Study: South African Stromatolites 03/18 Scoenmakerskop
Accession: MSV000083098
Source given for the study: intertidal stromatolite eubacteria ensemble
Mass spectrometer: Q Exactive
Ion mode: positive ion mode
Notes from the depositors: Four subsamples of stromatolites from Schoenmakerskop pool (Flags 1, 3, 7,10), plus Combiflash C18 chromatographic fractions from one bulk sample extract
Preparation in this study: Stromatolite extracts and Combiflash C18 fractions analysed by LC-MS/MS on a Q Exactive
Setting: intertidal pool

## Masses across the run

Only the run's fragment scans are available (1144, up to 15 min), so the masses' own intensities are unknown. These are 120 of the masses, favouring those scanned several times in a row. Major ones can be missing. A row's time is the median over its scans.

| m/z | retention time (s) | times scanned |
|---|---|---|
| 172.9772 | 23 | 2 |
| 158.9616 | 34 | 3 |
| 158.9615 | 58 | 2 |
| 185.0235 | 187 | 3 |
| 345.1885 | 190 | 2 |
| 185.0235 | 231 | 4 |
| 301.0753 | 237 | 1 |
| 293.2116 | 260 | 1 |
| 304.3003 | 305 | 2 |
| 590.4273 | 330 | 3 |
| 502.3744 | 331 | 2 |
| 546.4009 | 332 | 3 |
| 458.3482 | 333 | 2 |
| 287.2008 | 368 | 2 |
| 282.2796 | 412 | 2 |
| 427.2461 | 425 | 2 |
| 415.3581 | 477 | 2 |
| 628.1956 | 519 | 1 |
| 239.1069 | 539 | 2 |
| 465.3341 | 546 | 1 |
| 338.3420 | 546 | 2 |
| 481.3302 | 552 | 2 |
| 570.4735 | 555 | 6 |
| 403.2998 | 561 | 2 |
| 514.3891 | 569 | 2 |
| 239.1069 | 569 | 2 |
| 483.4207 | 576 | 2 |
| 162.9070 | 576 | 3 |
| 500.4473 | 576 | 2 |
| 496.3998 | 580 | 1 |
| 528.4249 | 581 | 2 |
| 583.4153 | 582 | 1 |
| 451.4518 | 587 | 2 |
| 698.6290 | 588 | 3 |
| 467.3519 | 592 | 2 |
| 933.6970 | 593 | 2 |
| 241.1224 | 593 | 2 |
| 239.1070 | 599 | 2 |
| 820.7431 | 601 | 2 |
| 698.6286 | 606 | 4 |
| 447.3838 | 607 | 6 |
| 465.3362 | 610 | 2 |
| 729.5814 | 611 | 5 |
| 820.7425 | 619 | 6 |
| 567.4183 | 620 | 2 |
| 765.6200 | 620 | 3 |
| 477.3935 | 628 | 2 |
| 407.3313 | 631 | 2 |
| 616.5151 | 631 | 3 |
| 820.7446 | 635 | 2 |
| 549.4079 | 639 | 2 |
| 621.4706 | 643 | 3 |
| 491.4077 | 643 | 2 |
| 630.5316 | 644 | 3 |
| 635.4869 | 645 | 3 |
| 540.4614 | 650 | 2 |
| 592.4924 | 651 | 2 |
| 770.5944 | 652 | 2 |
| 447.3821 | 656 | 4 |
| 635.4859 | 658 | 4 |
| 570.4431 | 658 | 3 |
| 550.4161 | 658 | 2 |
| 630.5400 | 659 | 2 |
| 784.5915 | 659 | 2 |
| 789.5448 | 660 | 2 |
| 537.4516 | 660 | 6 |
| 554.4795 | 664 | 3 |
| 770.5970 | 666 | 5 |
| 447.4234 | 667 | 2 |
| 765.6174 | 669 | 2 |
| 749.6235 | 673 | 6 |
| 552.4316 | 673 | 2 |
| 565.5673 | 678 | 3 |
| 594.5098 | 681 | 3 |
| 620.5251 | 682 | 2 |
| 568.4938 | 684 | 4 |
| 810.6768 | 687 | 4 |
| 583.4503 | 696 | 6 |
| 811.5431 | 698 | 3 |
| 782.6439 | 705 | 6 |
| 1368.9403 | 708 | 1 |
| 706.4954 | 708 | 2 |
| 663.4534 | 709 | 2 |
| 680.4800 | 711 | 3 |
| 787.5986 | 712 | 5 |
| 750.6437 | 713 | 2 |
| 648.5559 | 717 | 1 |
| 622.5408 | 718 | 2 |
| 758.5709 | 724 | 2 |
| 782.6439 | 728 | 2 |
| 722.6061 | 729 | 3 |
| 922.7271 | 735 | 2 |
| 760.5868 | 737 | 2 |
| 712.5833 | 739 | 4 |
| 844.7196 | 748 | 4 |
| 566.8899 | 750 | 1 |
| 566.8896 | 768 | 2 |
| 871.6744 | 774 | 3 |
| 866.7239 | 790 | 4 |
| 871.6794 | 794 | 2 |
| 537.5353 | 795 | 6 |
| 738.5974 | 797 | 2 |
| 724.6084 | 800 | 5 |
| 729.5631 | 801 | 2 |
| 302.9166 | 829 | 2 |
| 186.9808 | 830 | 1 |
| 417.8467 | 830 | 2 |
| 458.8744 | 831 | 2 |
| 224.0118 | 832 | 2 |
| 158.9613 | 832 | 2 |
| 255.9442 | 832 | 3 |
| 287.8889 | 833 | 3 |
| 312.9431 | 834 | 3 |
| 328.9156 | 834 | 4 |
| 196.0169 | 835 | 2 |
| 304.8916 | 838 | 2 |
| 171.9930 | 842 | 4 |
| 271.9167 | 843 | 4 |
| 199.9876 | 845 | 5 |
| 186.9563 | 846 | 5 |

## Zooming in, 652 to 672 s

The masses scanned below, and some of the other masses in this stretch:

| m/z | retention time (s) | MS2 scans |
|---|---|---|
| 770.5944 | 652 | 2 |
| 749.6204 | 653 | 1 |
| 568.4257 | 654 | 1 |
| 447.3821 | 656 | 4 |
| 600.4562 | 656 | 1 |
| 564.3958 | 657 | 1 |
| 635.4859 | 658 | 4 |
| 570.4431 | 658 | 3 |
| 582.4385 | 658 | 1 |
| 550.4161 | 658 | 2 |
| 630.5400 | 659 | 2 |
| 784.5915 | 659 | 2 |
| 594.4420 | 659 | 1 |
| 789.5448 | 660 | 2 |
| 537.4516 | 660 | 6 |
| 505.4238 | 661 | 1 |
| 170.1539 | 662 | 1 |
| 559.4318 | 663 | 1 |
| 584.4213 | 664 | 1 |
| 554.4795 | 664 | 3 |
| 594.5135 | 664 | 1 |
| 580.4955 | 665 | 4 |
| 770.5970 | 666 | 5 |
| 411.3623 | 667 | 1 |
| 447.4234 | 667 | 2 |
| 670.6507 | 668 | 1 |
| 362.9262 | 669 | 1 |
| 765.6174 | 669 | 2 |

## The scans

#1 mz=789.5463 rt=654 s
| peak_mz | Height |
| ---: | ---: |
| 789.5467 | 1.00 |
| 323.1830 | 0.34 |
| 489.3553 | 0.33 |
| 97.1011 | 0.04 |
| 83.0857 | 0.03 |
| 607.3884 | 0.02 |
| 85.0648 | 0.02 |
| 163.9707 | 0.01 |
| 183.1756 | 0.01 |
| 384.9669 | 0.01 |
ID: By mass alone: 97.1011 C7H13+, 83.0857 C6H11+.

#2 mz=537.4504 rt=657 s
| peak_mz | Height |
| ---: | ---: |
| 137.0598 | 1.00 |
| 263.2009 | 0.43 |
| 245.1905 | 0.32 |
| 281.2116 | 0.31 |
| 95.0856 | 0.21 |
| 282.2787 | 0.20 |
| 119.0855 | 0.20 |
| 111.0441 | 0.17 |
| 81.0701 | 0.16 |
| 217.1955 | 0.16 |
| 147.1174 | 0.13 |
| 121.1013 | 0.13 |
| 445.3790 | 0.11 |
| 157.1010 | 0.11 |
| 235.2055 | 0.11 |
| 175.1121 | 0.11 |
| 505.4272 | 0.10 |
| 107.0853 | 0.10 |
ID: Ion formula probably C33H61O5+. (p = 0.77).
Assigned peaks: 81.0701 C6H9+; 95.0856 C7H11+; 107.0853 C8H11+; 111.0441 C6H7O2+; 119.0855 C9H11+; 121.1013 C9H13+; 137.0598 C8H9O2+; 147.1174 C11H15+; 157.1010 C12H13+; 175.1121 C12H15O+; 217.1955 C16H25+; 235.2055 C16H27O+; 245.1905 C17H25O+; 263.2009 C17H27O2+; 281.2116 C17H29O3+; 505.4272 C32H57O4+ (CH4O lost)

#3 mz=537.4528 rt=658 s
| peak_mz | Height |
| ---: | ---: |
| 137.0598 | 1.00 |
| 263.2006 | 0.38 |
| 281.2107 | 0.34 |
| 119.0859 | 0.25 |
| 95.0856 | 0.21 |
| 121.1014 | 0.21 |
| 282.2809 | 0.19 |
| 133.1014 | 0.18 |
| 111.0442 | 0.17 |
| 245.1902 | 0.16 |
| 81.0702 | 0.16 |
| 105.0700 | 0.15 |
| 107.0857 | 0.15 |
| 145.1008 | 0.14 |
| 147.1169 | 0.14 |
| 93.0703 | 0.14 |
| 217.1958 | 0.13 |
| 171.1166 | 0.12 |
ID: Ion formula probably C33H61O5+. (p = 0.77).
Assigned peaks: 81.0702 C6H9+; 93.0703 C7H9+; 95.0856 C7H11+; 105.0700 C8H9+; 107.0857 C8H11+; 111.0442 C6H7O2+; 119.0859 C9H11+; 121.1014 C9H13+; 133.1014 C10H13+; 137.0598 C8H9O2+; 145.1008 C11H13+; 147.1169 C11H15+; 171.1166 C13H15+; 217.1958 C16H25+; 245.1902 C17H25O+; 263.2006 C17H27O2+; 281.2107 C17H29O3+

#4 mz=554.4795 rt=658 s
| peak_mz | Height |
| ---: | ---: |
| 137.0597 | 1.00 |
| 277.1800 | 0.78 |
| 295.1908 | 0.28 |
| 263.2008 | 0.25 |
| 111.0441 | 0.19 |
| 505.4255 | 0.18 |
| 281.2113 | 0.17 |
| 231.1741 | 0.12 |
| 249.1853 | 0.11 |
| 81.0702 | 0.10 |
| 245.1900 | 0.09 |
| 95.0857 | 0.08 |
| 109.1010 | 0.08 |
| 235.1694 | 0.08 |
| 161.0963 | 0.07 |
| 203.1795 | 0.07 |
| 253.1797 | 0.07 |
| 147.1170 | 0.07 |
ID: Ion formula probably C33H64NO5+. This scan alone may not settle the call. (p = 0.81).
Assigned peaks: 81.0702 C6H9+; 95.0857 C7H11+; 109.1010 C8H13+; 111.0441 C6H7O2+; 137.0597 C8H9O2+; 147.1170 C11H15+; 161.0963 C11H13O+; 203.1795 C15H23+; 231.1741 C16H23O+; 235.1694 C15H23O2+; 245.1900 C17H25O+; 249.1853 C16H25O2+; 253.1797 C15H25O3+; 263.2008 C17H27O2+; 277.1800 C17H25O3+; 281.2113 C17H29O3+; 295.1908 C17H27O4+; 505.4255 C32H57O4+

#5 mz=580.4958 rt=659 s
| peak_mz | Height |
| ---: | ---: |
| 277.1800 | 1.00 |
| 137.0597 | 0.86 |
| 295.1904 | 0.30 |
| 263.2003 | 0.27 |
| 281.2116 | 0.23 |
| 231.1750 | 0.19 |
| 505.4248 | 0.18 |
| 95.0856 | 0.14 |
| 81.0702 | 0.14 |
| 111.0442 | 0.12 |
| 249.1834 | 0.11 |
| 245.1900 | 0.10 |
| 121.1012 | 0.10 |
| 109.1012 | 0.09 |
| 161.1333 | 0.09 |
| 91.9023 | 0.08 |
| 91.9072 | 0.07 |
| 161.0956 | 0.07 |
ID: Ion formula probably C35H66NO5+. This scan alone may not settle the call. (p = 0.72).
Assigned peaks: 81.0702 C6H9+; 95.0856 C7H11+; 109.1012 C8H13+; 111.0442 C6H7O2+; 121.1012 C9H13+; 137.0597 C8H9O2+; 161.0956 C11H13O+; 161.1333 C12H17+; 231.1750 C16H23O+; 245.1900 C17H25O+; 263.2003 C17H27O2+; 277.1800 C17H25O3+; 281.2116 C17H29O3+; 295.1904 C17H27O4+; 505.4248 C32H57O4+ (C3H9NO lost)

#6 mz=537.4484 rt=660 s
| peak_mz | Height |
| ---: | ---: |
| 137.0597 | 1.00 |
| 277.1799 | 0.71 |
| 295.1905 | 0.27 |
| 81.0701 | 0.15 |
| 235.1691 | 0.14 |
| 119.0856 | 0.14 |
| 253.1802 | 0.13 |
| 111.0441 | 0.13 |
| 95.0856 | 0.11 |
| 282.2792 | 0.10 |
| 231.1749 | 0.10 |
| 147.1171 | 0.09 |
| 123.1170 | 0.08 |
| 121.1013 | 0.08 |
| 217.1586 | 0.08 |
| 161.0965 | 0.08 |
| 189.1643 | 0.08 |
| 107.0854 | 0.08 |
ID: By mass alone: 147.1171 C11H15+, 123.1170 C9H15+, 121.1013 C9H13+, 119.0856 C9H11+, 111.0441 C6H7O2+, 107.0854 C8H11+, 95.0856 C7H11+, 81.0701 C6H9+.

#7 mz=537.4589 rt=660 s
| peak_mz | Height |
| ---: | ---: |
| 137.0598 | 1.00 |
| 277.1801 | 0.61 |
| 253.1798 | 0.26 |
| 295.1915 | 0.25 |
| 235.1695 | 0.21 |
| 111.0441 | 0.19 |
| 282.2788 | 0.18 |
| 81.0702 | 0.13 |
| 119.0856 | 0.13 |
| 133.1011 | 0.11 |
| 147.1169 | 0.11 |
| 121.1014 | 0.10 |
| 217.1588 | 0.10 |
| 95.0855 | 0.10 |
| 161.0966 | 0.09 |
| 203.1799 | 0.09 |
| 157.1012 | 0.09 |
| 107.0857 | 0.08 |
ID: By mass alone: 157.1012 C12H13+, 147.1169 C11H15+, 133.1011 C10H13+, 121.1014 C9H13+, 119.0856 C9H11+, 111.0441 C6H7O2+, 107.0857 C8H11+, 95.0855 C7H11+, 81.0702 C6H9+.

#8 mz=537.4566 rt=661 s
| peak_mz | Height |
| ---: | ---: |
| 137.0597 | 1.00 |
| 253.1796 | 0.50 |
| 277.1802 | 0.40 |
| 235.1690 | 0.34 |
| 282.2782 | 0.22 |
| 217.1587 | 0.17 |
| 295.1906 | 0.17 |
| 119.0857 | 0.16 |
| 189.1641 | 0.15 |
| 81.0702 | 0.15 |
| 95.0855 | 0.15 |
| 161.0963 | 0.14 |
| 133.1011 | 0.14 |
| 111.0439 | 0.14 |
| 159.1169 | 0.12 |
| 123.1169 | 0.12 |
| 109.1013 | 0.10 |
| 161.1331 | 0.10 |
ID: By mass alone: 161.1331 C12H17+, 159.1169 C12H15+, 133.1011 C10H13+, 123.1169 C9H15+, 119.0857 C9H11+, 111.0439 C6H7O2+, 109.1013 C8H13+, 95.0855 C7H11+, 81.0702 C6H9+.

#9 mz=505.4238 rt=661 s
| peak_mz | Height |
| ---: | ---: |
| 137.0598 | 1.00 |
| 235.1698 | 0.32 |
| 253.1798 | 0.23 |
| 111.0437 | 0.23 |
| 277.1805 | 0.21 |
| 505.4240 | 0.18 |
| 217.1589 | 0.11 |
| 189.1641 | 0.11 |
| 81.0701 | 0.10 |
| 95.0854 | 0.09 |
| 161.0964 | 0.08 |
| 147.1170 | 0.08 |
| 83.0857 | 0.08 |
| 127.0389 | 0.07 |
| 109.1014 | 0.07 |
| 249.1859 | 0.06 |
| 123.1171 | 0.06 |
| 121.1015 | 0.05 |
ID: Ion formula probably C30H58NaO4+. Another ion of the same compound would help confirm this. (p = 0.74).
Assigned peaks: 81.0701 C6H9+; 83.0857 C6H11+; 95.0854 C7H11+; 109.1014 C8H13+; 111.0437 C6H7O2+; 121.1015 C9H13+; 123.1171 C9H15+; 127.0389 C6H7O3+; 137.0598 C8H9O2+; 147.1170 C11H15+; 161.0964 C11H13O+; 189.1641 C14H21+; 217.1589 C15H21O+; 235.1698 C15H23O2+; 249.1859 C16H25O2+; 253.1798 C15H25O3+; 505.4240 C30H58NaO4+ precursor

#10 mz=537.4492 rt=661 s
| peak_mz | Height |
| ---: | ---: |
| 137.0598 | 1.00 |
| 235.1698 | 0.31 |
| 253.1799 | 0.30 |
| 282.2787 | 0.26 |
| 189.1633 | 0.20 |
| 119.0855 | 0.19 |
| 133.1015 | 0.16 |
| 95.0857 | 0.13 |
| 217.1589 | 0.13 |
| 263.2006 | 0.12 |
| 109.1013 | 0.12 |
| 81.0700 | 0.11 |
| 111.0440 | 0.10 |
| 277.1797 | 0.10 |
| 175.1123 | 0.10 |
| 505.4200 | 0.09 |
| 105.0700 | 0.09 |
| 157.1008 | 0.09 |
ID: By mass alone: 157.1008 C12H13+, 133.1015 C10H13+, 119.0855 C9H11+, 111.0440 C6H7O2+, 109.1013 C8H13+, 105.0700 C8H9+, 95.0857 C7H11+, 81.0700 C6H9+. Candidate ion formulas, none certain: C31H62NaO5+, score 0.11.

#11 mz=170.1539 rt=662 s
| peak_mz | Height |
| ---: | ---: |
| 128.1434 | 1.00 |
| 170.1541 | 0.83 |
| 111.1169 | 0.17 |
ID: Likely formula C10H19NO ([M+H]+, ion C10H20NO+). (p = 0.92).
Assigned peaks: 111.1169 C8H15+ (C2H5NO lost); 128.1434 C8H18N+ (C2H2O lost); 170.1541 C10H20NO+ precursor

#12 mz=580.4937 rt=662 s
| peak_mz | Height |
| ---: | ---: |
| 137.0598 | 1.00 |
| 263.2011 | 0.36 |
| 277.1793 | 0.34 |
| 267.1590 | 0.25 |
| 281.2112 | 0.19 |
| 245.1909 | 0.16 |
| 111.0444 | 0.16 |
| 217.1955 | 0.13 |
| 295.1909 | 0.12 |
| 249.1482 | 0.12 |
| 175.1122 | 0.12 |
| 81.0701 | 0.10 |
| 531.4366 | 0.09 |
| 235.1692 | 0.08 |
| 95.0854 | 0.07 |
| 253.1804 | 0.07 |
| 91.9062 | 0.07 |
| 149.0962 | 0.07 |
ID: Ion formula probably C35H66NO5+. (p = 0.77).
Assigned peaks: 81.0701 C6H9+; 95.0854 C7H11+; 111.0444 C6H7O2+; 137.0598 C8H9O2+; 149.0962 C10H13O+; 175.1122 C12H15O+; 217.1955 C16H25+; 235.1692 C15H23O2+; 245.1909 C17H25O+; 249.1482 C15H21O3+; 253.1804 C15H25O3+; 263.2011 C17H27O2+; 267.1590 C15H23O4+; 277.1793 C17H25O3+; 281.2112 C17H29O3+; 295.1909 C17H27O4+

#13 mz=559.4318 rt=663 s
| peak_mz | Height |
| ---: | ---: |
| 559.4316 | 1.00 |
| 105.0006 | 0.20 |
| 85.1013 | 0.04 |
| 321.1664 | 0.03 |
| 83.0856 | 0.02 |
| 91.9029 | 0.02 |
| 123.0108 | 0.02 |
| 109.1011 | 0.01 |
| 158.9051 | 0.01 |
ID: By mass alone: 109.1011 C8H13+, 85.1013 C6H13+, 83.0856 C6H11+.

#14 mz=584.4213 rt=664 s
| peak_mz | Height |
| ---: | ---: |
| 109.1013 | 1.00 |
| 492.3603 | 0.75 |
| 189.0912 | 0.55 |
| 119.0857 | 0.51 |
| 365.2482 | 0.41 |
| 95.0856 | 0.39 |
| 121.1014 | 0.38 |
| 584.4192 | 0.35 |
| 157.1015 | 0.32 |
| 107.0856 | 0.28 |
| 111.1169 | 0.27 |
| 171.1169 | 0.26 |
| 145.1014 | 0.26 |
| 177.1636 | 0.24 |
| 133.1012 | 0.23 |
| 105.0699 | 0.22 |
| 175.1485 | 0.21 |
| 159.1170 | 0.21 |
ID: By mass alone: 171.1169 C13H15+, 159.1170 C12H15+, 157.1015 C12H13+, 145.1014 C11H13+, 133.1012 C10H13+, 121.1014 C9H13+, 119.0857 C9H11+, 111.1169 C8H15+, 109.1013 C8H13+, 107.0856 C8H11+, 105.0699 C8H9+, 95.0856 C7H11+. Candidate ion formulas, none certain: C38H54N3O2+, score 0.41.

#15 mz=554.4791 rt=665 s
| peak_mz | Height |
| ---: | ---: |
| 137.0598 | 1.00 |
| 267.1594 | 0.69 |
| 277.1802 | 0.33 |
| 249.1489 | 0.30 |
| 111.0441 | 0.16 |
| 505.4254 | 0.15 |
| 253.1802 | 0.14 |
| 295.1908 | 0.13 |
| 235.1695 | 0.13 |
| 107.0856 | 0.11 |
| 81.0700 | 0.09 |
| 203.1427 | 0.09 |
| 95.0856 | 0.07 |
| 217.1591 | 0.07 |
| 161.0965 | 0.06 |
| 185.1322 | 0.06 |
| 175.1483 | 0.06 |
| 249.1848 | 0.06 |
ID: Formula C33H60O5 ([M+NH4]+), rings plus double bonds: 4. No structure assigned.
Assigned peaks: 81.0700 C6H9+; 95.0856 C7H11+; 107.0856 C8H11+; 111.0441 C6H7O2+; 137.0598 C8H9O2+; 161.0965 C11H13O+; 175.1483 C13H19+; 185.1322 C14H17+; 203.1427 C14H19O+; 217.1591 C15H21O+; 235.1695 C15H23O2+; 249.1489 C15H21O3+; 249.1848 C16H25O2+; 253.1802 C15H25O3+; 267.1594 C15H23O4+; 277.1802 C17H25O3+; 295.1908 C17H27O4+; 505.4254 C32H57O4+

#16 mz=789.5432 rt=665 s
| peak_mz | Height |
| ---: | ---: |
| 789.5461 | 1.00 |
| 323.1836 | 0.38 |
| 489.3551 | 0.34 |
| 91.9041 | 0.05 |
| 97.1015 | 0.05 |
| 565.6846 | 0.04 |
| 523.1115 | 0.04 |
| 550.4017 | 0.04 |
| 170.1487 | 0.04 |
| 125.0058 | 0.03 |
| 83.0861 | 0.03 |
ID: By mass alone: 97.1015 C7H13+, 83.0861 C6H11+.

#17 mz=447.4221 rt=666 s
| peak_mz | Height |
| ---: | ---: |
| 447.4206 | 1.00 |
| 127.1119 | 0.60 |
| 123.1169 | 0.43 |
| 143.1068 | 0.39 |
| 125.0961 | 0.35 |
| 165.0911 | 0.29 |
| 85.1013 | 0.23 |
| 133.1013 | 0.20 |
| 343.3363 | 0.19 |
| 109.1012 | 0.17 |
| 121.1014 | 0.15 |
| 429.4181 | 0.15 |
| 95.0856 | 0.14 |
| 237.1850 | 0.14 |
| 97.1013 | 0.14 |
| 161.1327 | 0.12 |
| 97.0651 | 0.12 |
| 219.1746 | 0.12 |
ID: By mass alone: 161.1327 C12H17+, 143.1068 C8H15O2+, 133.1013 C10H13+, 127.1119 C8H15O+, 125.0961 C8H13O+, 123.1169 C9H15+, 121.1014 C9H13+, 109.1012 C8H13+, 97.1013 C7H13+, 97.0651 C6H9O+, 95.0856 C7H11+, 85.1013 C6H13+.

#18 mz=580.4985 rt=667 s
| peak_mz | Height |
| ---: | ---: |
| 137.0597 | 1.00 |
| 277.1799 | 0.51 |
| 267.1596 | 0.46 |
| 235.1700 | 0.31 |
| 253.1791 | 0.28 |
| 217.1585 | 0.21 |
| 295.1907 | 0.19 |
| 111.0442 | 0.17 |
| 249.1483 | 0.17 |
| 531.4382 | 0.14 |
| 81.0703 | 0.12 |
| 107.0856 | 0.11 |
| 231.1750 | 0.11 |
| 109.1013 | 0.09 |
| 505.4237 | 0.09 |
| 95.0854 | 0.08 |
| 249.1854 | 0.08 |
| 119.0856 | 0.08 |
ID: By mass alone: 119.0856 C9H11+, 111.0442 C6H7O2+, 109.1013 C8H13+, 107.0856 C8H11+, 95.0854 C7H11+, 81.0703 C6H9+.

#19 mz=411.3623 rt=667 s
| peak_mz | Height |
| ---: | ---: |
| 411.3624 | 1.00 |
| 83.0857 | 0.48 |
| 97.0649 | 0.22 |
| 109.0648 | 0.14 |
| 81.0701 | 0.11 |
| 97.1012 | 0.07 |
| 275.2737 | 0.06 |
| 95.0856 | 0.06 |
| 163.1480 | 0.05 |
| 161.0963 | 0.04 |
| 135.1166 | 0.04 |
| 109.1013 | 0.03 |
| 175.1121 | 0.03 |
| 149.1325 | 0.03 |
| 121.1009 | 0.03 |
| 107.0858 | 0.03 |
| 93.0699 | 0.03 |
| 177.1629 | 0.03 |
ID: Ion formula C29H47O+; adduct and structure open. (p = 1.00). Likely class: Steroids and steroid derivatives.
Assigned peaks: 81.0701 C6H9+; 83.0857 C6H11+; 93.0699 C7H9+; 95.0856 C7H11+; 97.0649 C6H9O+; 97.1012 C7H13+; 107.0858 C8H11+; 109.0648 C7H9O+; 109.1013 C8H13+; 121.1009 C9H13+; 135.1166 C10H15+; 149.1325 C11H17+; 161.0963 C11H13O+; 163.1480 C12H19+; 175.1121 C12H15O+; 275.2737 C20H35+ (C9H12O lost); 411.3624 C29H47O+ precursor

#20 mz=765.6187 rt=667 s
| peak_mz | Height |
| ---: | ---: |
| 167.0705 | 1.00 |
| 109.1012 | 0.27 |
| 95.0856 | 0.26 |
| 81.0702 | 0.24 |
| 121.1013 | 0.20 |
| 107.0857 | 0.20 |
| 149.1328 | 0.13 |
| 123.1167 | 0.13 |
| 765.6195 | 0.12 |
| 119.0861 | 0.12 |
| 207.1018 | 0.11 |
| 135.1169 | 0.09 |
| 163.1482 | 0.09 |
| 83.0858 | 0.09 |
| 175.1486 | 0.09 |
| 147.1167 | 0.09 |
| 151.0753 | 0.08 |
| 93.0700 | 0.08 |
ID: By mass alone: 163.1482 C12H19+, 149.1328 C11H17+, 147.1167 C11H15+, 135.1169 C10H15+, 123.1167 C9H15+, 121.1013 C9H13+, 119.0861 C9H11+, 109.1012 C8H13+, 107.0857 C8H11+, 95.0856 C7H11+, 93.0700 C7H9+, 83.0858 C6H11+, 81.0702 C6H9+.

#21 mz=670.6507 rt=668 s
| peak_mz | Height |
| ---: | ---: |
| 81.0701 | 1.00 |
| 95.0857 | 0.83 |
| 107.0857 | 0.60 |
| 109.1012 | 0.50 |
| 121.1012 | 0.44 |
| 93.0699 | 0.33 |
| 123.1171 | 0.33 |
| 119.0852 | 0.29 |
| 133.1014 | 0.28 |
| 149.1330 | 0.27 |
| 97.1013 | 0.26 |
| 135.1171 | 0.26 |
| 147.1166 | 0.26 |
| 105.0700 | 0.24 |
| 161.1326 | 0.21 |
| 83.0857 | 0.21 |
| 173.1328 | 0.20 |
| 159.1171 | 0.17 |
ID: Ion formula probably C45H84NO2+. (p = 0.70).
Assigned peaks: 81.0701 C6H9+; 83.0857 C6H11+; 93.0699 C7H9+; 95.0857 C7H11+; 97.1013 C7H13+; 105.0700 C8H9+; 107.0857 C8H11+; 109.1012 C8H13+; 119.0852 C9H11+; 121.1012 C9H13+; 123.1171 C9H15+; 133.1014 C10H13+; 135.1171 C10H15+; 147.1166 C11H15+; 149.1330 C11H17+; 159.1171 C12H15+; 161.1326 C12H17+; 173.1328 C13H17+

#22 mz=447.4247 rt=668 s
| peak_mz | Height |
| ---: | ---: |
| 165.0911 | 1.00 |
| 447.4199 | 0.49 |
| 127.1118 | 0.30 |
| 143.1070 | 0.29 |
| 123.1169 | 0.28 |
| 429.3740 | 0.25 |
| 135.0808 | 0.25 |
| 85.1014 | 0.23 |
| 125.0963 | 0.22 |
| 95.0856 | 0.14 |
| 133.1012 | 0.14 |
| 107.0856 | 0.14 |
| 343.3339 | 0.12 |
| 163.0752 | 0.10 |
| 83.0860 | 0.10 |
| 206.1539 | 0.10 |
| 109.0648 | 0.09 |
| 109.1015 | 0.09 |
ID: By mass alone: 143.1070 C8H15O2+, 135.0808 C9H11O+, 133.1012 C10H13+, 127.1118 C8H15O+, 125.0963 C8H13O+, 123.1169 C9H15+, 109.1015 C8H13+, 109.0648 C7H9O+, 107.0856 C8H11+, 95.0856 C7H11+, 85.1014 C6H13+, 83.0860 C6H11+.

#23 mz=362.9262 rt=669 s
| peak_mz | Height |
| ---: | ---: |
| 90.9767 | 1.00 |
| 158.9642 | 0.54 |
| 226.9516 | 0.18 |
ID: Likely salt cluster ion. (p = 0.80)

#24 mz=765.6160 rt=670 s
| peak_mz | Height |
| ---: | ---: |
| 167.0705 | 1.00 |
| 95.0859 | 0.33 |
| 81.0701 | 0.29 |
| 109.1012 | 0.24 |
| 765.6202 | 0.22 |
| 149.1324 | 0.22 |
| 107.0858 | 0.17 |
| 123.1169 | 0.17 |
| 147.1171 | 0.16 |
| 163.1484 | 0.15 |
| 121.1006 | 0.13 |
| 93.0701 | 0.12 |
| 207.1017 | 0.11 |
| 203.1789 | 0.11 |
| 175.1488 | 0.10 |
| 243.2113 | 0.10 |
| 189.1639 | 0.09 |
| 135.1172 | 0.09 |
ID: By mass alone: 163.1484 C12H19+, 149.1324 C11H17+, 147.1171 C11H15+, 135.1172 C10H15+, 123.1169 C9H15+, 109.1012 C8H13+, 107.0858 C8H11+, 95.0859 C7H11+, 93.0701 C7H9+, 81.0701 C6H9+.

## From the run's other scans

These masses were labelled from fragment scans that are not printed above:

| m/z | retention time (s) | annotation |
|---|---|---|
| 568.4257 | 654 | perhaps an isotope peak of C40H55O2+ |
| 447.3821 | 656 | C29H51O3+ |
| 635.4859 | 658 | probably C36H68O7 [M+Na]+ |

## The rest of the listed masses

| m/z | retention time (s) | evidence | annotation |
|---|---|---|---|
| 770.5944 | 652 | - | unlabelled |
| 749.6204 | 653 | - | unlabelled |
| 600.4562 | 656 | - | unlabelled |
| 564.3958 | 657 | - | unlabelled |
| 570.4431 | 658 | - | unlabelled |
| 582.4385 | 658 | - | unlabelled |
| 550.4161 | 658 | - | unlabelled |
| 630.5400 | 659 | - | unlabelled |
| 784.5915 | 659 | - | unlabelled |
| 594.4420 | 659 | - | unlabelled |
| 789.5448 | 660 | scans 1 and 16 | unlabelled |
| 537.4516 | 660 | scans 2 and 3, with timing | probably [M+H]+ of the molecule that gives 554.4795 (C33H60O5) |
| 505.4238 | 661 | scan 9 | tentatively C30H58NaO4+ |
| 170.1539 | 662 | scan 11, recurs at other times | probably C10H19NO [M+H]+ (perhaps background, or a peak's tail) |
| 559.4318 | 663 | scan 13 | unlabelled |
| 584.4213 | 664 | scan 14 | unlabelled |
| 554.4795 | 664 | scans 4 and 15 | probably C33H60O5 [M+NH4]+ |
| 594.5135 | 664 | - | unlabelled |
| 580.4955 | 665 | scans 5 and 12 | tentatively C35H66NO5+ |
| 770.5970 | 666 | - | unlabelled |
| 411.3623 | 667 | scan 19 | C29H47O+ |
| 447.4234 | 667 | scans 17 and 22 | unlabelled |
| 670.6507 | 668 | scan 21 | tentatively C45H84NO2+ |
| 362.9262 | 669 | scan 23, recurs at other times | probably a salt cluster ion (perhaps background, or a peak's tail) |
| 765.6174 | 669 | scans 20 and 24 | unlabelled |

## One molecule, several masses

- At 664 s, 2 masses probably come from one molecule, C33H60O5: 554.4795 [M+NH4]+ and 537.4516 [M+H]+.